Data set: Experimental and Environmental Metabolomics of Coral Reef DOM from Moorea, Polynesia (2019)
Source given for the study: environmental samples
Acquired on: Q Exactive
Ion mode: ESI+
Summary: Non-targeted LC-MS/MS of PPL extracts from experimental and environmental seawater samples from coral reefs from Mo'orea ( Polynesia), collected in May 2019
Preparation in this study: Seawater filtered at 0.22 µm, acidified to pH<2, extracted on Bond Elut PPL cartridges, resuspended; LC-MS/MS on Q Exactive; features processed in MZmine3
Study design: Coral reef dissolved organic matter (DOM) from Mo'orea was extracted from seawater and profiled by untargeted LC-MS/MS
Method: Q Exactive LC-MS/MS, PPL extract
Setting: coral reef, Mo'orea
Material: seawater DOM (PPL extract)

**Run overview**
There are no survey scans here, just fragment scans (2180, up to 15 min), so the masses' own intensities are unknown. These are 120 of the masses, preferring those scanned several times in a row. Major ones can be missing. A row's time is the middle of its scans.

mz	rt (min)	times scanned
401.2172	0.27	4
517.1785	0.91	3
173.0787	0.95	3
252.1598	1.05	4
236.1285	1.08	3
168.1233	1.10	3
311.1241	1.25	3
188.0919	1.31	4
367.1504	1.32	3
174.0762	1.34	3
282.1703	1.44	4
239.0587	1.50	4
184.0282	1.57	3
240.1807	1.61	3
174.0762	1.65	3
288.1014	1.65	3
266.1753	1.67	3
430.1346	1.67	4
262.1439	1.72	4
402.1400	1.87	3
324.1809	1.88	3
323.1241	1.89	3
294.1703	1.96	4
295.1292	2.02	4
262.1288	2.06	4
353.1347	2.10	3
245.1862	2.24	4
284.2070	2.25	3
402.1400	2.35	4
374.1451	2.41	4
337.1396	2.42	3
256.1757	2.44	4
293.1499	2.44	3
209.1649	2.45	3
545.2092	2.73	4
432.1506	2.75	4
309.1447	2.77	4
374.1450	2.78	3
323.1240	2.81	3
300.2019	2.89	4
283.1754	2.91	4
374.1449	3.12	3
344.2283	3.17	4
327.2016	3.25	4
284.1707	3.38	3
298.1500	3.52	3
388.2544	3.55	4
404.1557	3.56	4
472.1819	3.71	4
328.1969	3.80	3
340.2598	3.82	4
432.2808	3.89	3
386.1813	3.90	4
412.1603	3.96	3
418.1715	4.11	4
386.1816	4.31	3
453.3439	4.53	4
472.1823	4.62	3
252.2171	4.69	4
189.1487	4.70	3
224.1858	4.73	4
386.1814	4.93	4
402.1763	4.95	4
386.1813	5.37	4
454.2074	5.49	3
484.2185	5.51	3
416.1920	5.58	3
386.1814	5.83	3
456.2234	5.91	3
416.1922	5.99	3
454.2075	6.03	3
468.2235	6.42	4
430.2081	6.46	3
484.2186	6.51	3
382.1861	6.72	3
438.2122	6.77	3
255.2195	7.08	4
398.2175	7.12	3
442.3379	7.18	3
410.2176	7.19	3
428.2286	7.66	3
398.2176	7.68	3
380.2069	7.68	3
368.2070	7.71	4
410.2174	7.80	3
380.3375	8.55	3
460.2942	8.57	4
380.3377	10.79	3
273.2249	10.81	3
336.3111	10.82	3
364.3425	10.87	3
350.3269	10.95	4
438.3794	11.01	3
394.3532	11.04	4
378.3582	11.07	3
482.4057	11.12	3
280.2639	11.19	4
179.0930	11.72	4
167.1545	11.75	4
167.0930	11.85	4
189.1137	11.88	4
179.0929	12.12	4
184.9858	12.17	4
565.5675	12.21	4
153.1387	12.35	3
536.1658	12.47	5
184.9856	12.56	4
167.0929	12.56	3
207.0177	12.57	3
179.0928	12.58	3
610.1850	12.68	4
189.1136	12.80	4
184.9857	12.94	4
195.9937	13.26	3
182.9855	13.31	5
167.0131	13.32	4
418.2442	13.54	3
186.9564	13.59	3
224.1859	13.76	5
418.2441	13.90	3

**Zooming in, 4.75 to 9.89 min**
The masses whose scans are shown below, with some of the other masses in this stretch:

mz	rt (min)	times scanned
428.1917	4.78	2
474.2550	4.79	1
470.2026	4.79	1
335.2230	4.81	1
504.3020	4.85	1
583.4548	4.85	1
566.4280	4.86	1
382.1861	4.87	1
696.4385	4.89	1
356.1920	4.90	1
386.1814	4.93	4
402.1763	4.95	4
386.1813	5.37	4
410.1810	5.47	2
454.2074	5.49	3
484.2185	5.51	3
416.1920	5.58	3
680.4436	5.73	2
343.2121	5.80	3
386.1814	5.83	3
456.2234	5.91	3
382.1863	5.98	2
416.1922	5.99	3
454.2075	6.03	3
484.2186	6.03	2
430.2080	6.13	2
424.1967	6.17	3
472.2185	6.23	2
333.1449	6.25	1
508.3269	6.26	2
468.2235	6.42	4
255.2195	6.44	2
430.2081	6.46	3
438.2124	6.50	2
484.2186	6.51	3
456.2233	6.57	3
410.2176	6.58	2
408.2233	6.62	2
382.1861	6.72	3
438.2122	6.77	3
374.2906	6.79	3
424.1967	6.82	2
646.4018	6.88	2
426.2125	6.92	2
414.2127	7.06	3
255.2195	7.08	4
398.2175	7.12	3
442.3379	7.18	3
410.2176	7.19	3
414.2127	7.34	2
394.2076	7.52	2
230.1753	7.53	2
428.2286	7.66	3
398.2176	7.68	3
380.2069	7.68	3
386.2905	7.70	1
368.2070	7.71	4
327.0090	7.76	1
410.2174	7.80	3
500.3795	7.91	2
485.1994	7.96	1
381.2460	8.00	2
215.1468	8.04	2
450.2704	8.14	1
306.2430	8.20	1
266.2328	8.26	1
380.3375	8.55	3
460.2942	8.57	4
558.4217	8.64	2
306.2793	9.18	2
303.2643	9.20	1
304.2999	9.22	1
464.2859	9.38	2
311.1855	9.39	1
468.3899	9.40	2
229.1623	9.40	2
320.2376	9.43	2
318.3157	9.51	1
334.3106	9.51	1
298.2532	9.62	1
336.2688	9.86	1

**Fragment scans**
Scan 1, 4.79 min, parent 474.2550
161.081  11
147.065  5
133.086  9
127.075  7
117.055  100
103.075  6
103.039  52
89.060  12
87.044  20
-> [M+NH4]+ of C19H36O12; a weak lead is COC(=O)COCCOCCOCCOCCOCCOCCOCCOCC(=O)O or something close to it. Likely class: Carboxylic acids and derivatives.
Peaks:
161.081: C7H13O4+
147.065: C6H11O4+
133.086: C6H13O3+
127.075: C7H11O2+
117.055: C5H9O3+
103.075: C5H11O2+
103.039: C4H7O3+
89.060: C4H9O2+
87.044: C4H7O2+
Candidates for C19H36O12 [M+NH4]+, with the chance of each:
COC(=O)COCCOCCOCCOCCOCCOCCOCCOCC(=O)O: 0.21
something else: 0.79

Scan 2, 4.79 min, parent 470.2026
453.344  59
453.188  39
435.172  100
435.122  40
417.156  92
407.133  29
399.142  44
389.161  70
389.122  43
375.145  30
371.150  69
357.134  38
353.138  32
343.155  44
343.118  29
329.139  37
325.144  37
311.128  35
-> Ion formula C22H32NO10+; adduct and structure open.
Peaks:
407.133: C20H23O9+
389.161: C21H25O7+
375.145: C20H23O7+
371.150: C21H23O6+
357.134: C20H21O6+
353.138: C21H21O5+
343.155: C20H23O5+
343.118: C19H19O6+
329.139: C19H21O5+
325.144: C20H21O4+
311.128: C19H19O4+

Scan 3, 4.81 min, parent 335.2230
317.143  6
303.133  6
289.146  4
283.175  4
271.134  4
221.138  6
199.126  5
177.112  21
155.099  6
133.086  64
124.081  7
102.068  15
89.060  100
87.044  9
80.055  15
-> Ion C20H31O4+, likely [M+H]+ of C20H30O4; structure open.
Peaks:
87.044: C4H7O2+
Candidates for C20H30O4 [M+H]+, with the chance of each:
Prostaglandin J2, CCCCCC(O)C=CC1C(=O)C=CC1CC=CCCCC(=O)O: 0.27
something else: 0.73

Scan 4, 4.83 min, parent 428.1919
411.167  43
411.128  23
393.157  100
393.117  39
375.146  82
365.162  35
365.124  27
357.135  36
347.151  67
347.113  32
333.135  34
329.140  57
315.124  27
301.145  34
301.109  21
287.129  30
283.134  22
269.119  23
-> Ion C20H30NO9+, likely [M+NH4]+ of C20H26O9; structure open.

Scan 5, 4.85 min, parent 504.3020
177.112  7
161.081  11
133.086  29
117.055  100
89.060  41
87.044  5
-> [M+NH4]+ of C21H42O12, probably COC(=O)COCCOCCOCCOCCOCCOCCOCCOCCOCCO. Likely class: Carboxylic acids and derivatives.
Peaks:
177.112: C8H17O4+ (*CCOCCOCCOCCO)
161.081: C7H13O4+
133.086: C6H13O3+ (*CCOCCOCCO)
117.055: C5H9O3+
89.060: C4H9O2+ (*CCOCCO)
87.044: C4H7O2+
Candidates for C21H42O12 [M+NH4]+, with the chance of each:
COC(=O)COCCOCCOCCOCCOCCOCCOCCOCCOCCO: 0.78
something else: 0.22

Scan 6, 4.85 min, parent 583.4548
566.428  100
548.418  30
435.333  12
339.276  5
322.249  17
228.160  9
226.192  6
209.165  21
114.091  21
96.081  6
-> Ion C30H59N6O5+, likely [M+NH4]+ of C30H55N5O5; structure open.
Peaks:
566.428: C30H56N5O5+ (NH3 lost)
548.418: C30H54N5O4+ (H2O + NH3 lost)
435.333: C24H43N4O3+
339.276: C18H35N4O2+
322.249: C18H32N3O2+
228.160: C12H22NO3+
226.192: C12H24N3O+
209.165: C12H21N2O+
114.091: C6H12NO+
96.081: C6H10N+
Candidates for C30H55N5O5 [M+NH4]+, with the chance of each:
O=C1CCCCCNC(=O)CCCCCNC(=O)CCCCCNC(=O)CCCCCNC(=O)CCCCCN1: 0.49
something else: 0.51

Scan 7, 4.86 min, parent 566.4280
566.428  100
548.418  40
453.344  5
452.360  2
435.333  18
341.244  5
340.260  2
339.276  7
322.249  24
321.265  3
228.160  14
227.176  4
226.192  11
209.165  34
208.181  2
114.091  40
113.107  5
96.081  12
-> Comes out with scan 6, and the two masses fit one molecule, C30H55N5O5, as [M+NH4]+ there and [M+H]+ here. So this ion is probably C30H56N5O5+.
Peaks:
566.428: precursor
548.418: C30H54N5O4+ (H2O lost)
453.344: C24H45N4O4+
452.360: C24H46N5O3+
435.333: C24H43N4O3+
341.244: C18H33N2O4+
340.260: C18H34N3O3+
339.276: C18H35N4O2+
322.249: C18H32N3O2+
321.265: C18H33N4O+
228.160: C12H22NO3+
227.176: C12H23N2O2+
226.192: C12H24N3O+
209.165: C12H21N2O+
208.181: C12H22N3+
114.091: C6H12NO+
113.107: C6H13N2+
96.081: C6H10N+

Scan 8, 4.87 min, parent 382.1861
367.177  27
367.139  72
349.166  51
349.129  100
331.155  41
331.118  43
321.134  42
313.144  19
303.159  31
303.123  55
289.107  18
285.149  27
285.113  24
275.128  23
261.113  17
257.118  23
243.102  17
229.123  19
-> Best ion formula, uncertain: C19H28NO7+.
Peaks:
321.134: C17H21O6+ (C2H7NO lost)
303.159: C18H23O4+ (CH5NO3 lost)
303.123: C17H19O5+
289.107: C16H17O5+
285.149: C18H21O3+
285.113: C17H17O4+
275.128: C16H19O4+
261.113: C15H17O4+
257.118: C16H17O3+
229.123: C15H17O2+

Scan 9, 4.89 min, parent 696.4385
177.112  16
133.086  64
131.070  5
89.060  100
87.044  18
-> [M+NH4]+ of C30H62O16, probably HO-PEG15-OH, OCCOCCOCCOCCOCCOCCOCCOCCOCCOCCOCCOCCOCCOCCOCCO. Likely class: Organooxygen compounds.
Peaks:
177.112: C8H17O4+ (*CCOCCOCCOCCO)
133.086: C6H13O3+ (*CCOCCOCCO)
131.070: C6H11O3+
89.060: C4H9O2+ (*CCOCCO)
87.044: C4H7O2+
Candidates for C30H62O16 [M+NH4]+, with the chance of each:
HO-PEG15-OH, OCCOCCOCCOCCOCCOCCOCCOCCOCCOCCOCCOCCOCCOCCOCCO: 0.89
something else: 0.11

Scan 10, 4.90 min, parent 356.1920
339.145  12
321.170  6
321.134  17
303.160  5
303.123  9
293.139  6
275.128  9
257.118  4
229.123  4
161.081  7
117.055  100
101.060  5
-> [M+NH4]+ of C14H26O9; a weak lead is COC(=O)COCCOCCOCCOCCOCC(=O)OC or something close to it.
Peaks:
161.081: C7H13O4+
117.055: C5H9O3+
101.060: C5H9O2+
Candidates for C14H26O9 [M+NH4]+, with the chance of each:
COC(=O)COCCOCCOCCOCCOCC(=O)OC: 0.08
O=C(O)CCOCCOCCOCCOCCOCCC(=O)O: 0.05
something else: 0.87

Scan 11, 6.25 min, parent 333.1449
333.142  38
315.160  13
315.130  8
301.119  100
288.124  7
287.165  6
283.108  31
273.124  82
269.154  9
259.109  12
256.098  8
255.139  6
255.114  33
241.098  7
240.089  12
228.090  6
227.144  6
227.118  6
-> Ion C17H21N2O5+, likely [M+H]+ of C17H20N2O5; structure open.
Peaks:
333.142: precursor
301.119: C16H17N2O4+ (CH4O lost)
288.124: C16H18NO4+ (CH3NO lost)
283.108: C16H15N2O3+
273.124: C15H17N2O3+ (C2H4O2 lost)
256.098: C15H14NO3+ (C2H7NO2 lost)
255.114: C15H15N2O2+ (C2H6O3 lost)
241.098: C14H13N2O2+ (C3H8O3 lost)
240.089: C14H12N2O2+•
227.144: C16H19O+
227.118: C14H15N2O+

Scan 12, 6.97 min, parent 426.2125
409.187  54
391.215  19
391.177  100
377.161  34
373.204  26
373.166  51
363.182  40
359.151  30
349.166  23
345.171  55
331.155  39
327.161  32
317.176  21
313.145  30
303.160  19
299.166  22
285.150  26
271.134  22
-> Ion C21H32NO8+, likely [M+NH4]+ of C21H28O8; structure open.
Peaks:
409.187: C21H29O8+ (NH3 lost)
373.166: C21H25O6+ (2 H2O + NH3 lost)
345.171: C20H25O5+
331.155: C19H23O5+
313.145: C19H21O4+
303.160: C18H23O4+
299.166: C19H23O3+
285.150: C18H21O3+

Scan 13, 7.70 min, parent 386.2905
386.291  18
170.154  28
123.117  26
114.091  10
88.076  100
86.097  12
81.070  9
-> [M+H]+ of C21H39NO5; a weak lead is COC(=O)CCCCCCCCC(=O)OC1CC(C)(C)N(OC)C(C)(C)C1 or something close to it. Likely class: Fatty Acyls.
Peaks:
386.291: precursor
170.154: C10H20NO+
123.117: C9H15+
114.091: C6H12NO+
88.076: C4H10NO+
86.097: C5H12N+
81.070: C6H9+

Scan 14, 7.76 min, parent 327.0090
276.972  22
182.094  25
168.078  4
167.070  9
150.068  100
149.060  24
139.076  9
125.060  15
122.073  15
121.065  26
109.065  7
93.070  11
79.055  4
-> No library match. Tentative formulas, best first: C11H12BrN4O3+ 0.21. Low-mass fragments fit 125.060 C7H9O2+, 121.065 C8H9O+, 109.065 C7H9O+, 93.070 C7H9+.

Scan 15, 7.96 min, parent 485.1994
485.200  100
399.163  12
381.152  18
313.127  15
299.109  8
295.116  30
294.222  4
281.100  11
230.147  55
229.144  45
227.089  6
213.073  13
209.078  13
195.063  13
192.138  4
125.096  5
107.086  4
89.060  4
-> Ion C21H34NaO11+, likely [M+Na]+ of C21H34O11; structure open. Likely class: Carboxylic acids and derivatives.
Peaks:
485.200: precursor
399.163: C17H28NaO9+ (C4H6O2 lost)
381.152: C17H26NaO8+
313.127: C13H22NaO7+
295.116: C13H20NaO6+
281.100: C12H18NaO6+
229.144: C12H21O4+
227.089: C9H16NaO5+
213.073: C8H14NaO5+
209.078: C9H14NaO4+
195.063: C8H12NaO4+
125.096: C8H13O+
107.086: C8H11+
89.060: C4H9O2+

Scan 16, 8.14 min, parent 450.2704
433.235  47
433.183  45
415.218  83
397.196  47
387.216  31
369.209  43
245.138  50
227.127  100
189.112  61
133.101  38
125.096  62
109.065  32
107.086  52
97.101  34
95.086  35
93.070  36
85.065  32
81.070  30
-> Ion C21H40NO9+, likely [M+NH4]+ of C21H36O9; structure open.
Peaks:
245.138: C12H21O5+
227.127: C12H19O4+
189.112: C9H17O4+
133.101: C10H13+
125.096: C8H13O+
109.065: C7H9O+
107.086: C8H11+
97.101: C7H13+
95.086: C7H11+
93.070: C7H9+
85.065: C5H9O+
81.070: C6H9+

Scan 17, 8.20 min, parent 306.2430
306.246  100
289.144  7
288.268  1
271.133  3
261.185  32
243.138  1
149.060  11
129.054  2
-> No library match. Tentative formulas, best first: C19H32NO2+ 0.49. Neutral losses: C2H7N to 261.185.

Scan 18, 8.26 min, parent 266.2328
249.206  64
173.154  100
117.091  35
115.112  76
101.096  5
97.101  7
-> [M+NH4]+ of C13H28O4, probably Tri(propylene glycol) butyl ether, CCCCOCC(C)OCC(C)OCC(C)O.
Peaks:
249.206: C13H29O4+ (NH3 lost)
173.154: C10H21O2+ (*C(C)COC(C)COCCCC)
117.091: C6H13O2+ (*CC(C)OCC(C)O)
115.112: C7H15O+ (*C(C)COCCCC)
101.096: C6H13O+
97.101: C7H13+
Candidates for C13H28O4 [M+NH4]+, with the chance of each:
Tri(propylene glycol) butyl ether, CCCCOCC(C)OCC(C)OCC(C)O: 0.71
3-[3-(3-butoxypropoxy)propoxy]propan-1-ol, CCCCOCCCOCCCOCCCO: 0.08
something else: 0.21

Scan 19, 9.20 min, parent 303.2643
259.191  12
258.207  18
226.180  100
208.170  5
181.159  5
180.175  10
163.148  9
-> Best ion formula, uncertain: C16H35N2O3+.
Peaks:
258.207: C14H28NO3+ (C2H7N lost)
226.180: C13H24NO2+
208.170: C13H22NO+
163.148: C12H19+

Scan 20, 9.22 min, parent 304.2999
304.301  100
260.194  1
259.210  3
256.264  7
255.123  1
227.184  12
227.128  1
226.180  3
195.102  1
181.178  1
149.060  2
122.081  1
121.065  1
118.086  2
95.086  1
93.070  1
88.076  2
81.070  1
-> Best ion formula, uncertain: C21H38N+. A better scan would help confirm this.

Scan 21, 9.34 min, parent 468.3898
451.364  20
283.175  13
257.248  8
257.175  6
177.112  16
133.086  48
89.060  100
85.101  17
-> Ion C24H54NO7+, likely [M+NH4]+ of C24H50O7; structure open. Likely class: Organooxygen compounds.
Peaks:
451.364: C24H51O7+ (NH3 lost)
283.175: C12H27O7+
257.248: C16H33O2+
257.175: C14H25O4+
85.101: C6H13+
Candidates for C24H50O7 [M+NH4]+, with the chance of each:
Hexaethylene glycol monododecyl ether, CCCCCCCCCCCCOCCOCCOCCOCCOCCOCCO: 0.38
CCCCCCCCCCC(C)OCCOCCOCCOCCOCCOCCO (in silico): 0.05
something else: 0.57

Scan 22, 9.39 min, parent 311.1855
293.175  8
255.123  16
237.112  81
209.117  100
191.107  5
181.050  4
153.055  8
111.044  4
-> Ion C17H27O5+, likely [M+H]+ of C17H26O5; structure open.
Peaks:
293.175: C17H25O4+ (H2O lost)
255.123: C13H19O5+ (C4H8 lost)
237.112: C13H17O4+ (C4H10O lost)
209.117: C12H17O3+
191.107: C12H15O2+
181.050: C9H9O4+
153.055: C8H9O3+
111.044: C6H7O2+

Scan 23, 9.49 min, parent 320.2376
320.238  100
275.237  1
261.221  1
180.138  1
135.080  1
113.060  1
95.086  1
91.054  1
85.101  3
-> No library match. Formula: undetermined. Low-mass fragments fit 113.060 C6H9O2+, 95.086 C7H11+, 91.054 C7H7+, 85.101 C6H13+.

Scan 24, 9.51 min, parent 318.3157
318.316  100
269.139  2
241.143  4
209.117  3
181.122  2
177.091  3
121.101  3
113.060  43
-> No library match. Formula: undetermined. Low-mass fragments fit 121.101 C9H13+, 113.060 C6H9O2+.

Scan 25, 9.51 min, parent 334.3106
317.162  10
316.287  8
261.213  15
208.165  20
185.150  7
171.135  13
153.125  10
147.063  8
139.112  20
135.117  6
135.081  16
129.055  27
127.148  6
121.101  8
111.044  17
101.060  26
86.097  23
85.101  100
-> Best ion formula, uncertain: C22H40NO+.
Peaks:
139.112: C9H15O+
135.117: C10H15+
135.081: C9H11O+
127.148: C9H19+
121.101: C9H13+
86.097: C5H12N+
85.101: C6H13+

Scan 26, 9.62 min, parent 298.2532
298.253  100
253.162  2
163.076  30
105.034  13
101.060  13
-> Best ion formula, uncertain: C21H32N+. May be an in-source fragment.

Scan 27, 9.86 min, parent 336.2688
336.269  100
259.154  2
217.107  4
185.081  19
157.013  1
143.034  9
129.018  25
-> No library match. Formula: undetermined. Low-mass fragments fit 129.018 C5H5O4+.

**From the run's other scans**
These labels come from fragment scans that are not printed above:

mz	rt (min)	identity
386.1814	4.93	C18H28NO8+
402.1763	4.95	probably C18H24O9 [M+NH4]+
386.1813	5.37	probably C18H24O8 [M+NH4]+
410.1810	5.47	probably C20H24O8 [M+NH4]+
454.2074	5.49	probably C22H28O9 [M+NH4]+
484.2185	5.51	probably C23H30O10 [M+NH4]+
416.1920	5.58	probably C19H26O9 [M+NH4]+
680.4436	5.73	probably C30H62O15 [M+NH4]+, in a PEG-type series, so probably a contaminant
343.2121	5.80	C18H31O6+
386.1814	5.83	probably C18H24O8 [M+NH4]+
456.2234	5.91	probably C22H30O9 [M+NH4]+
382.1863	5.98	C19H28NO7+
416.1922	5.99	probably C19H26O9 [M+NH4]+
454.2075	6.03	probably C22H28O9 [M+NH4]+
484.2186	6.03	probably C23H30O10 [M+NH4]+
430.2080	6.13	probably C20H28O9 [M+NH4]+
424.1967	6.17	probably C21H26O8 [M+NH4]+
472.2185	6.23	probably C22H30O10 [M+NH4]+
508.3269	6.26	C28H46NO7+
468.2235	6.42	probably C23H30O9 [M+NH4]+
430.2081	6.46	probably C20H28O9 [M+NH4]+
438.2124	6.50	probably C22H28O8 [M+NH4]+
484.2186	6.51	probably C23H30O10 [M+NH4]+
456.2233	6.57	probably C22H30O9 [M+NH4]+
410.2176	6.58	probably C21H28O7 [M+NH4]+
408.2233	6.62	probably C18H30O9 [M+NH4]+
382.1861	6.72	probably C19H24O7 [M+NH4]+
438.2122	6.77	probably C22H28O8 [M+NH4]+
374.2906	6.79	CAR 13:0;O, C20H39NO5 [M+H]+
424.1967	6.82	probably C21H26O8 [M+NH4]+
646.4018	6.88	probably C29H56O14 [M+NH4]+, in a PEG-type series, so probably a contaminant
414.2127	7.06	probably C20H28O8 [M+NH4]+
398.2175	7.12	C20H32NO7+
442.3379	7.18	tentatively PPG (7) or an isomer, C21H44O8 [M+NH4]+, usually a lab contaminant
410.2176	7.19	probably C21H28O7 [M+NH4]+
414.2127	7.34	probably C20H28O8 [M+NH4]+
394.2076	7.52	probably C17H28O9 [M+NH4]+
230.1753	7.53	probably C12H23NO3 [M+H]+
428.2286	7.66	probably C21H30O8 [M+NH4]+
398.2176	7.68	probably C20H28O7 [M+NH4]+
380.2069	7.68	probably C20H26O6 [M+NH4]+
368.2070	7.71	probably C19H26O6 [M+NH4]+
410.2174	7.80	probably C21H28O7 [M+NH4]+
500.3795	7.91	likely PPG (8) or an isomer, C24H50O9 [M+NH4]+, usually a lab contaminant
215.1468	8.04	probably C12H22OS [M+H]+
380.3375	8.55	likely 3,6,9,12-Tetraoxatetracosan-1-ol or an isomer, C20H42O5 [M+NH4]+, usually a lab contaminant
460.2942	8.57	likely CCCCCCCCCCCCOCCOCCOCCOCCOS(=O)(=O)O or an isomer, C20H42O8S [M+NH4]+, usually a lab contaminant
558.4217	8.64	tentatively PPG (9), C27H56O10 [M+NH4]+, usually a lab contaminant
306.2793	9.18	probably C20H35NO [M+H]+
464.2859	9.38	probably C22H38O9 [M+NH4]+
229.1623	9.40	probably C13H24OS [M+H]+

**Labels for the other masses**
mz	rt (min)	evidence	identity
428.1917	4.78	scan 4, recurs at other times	probably C20H26O9 [M+NH4]+ (perhaps background, or a peak's tail)
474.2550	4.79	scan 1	tentatively COC(=O)COCCOCCOCCOCCOCCOCCOCCOCC(=O)O or an isomer, C19H36O12 [M+NH4]+, usually a lab contaminant
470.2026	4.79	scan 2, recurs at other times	C22H32NO10+ (perhaps background, or a peak's tail)
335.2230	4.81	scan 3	probably C20H30O4 [M+H]+
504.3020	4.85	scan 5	likely COC(=O)COCCOCCOCCOCCOCCOCCOCCOCCOCCO, C21H42O12 [M+NH4]+, usually a lab contaminant
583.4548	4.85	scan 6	probably C30H55N5O5 [M+NH4]+
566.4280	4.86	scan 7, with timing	probably [M+H]+ of the molecule that gives 583.4548 (C30H55N5O5)
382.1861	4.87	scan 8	tentatively C19H28NO7+
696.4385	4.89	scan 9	likely HO-PEG15-OH, C30H62O16 [M+NH4]+, usually a lab contaminant
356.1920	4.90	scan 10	tentatively COC(=O)COCCOCCOCCOCCOCC(=O)OC or an isomer, C14H26O9 [M+NH4]+, usually a lab contaminant
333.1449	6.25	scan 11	probably C17H20N2O5 [M+H]+
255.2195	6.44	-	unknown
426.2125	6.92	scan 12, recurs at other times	probably C21H28O8 [M+NH4]+ (perhaps background, or a peak's tail)
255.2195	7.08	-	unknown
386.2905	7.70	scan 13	tentatively COC(=O)CCCCCCCCC(=O)OC1CC(C)(C)N(OC)C(C)(C)C1 or an isomer, C21H39NO5 [M+H]+, usually a lab contaminant
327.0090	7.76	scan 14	unknown
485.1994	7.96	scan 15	probably C21H34O11 [M+Na]+
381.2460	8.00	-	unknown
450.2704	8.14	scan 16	probably C21H36O9 [M+NH4]+
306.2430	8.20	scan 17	unknown
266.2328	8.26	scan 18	likely Tri(propylene glycol) butyl ether, C13H28O4 [M+NH4]+, usually a lab contaminant
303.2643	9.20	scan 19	tentatively C16H35N2O3+
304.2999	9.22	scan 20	tentatively C21H38N+
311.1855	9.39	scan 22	probably C17H26O5 [M+H]+
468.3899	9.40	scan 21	probably C24H50O7 [M+NH4]+
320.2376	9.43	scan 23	unknown
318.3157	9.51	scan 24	unknown
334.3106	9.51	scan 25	tentatively C22H40NO+
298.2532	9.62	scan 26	tentatively C21H32N+
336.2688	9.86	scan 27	unknown

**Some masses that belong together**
- At 4.85 min, 2 masses probably come from one molecule, C30H55N5O5: 583.4548 [M+NH4]+ and 566.4280 [M+H]+.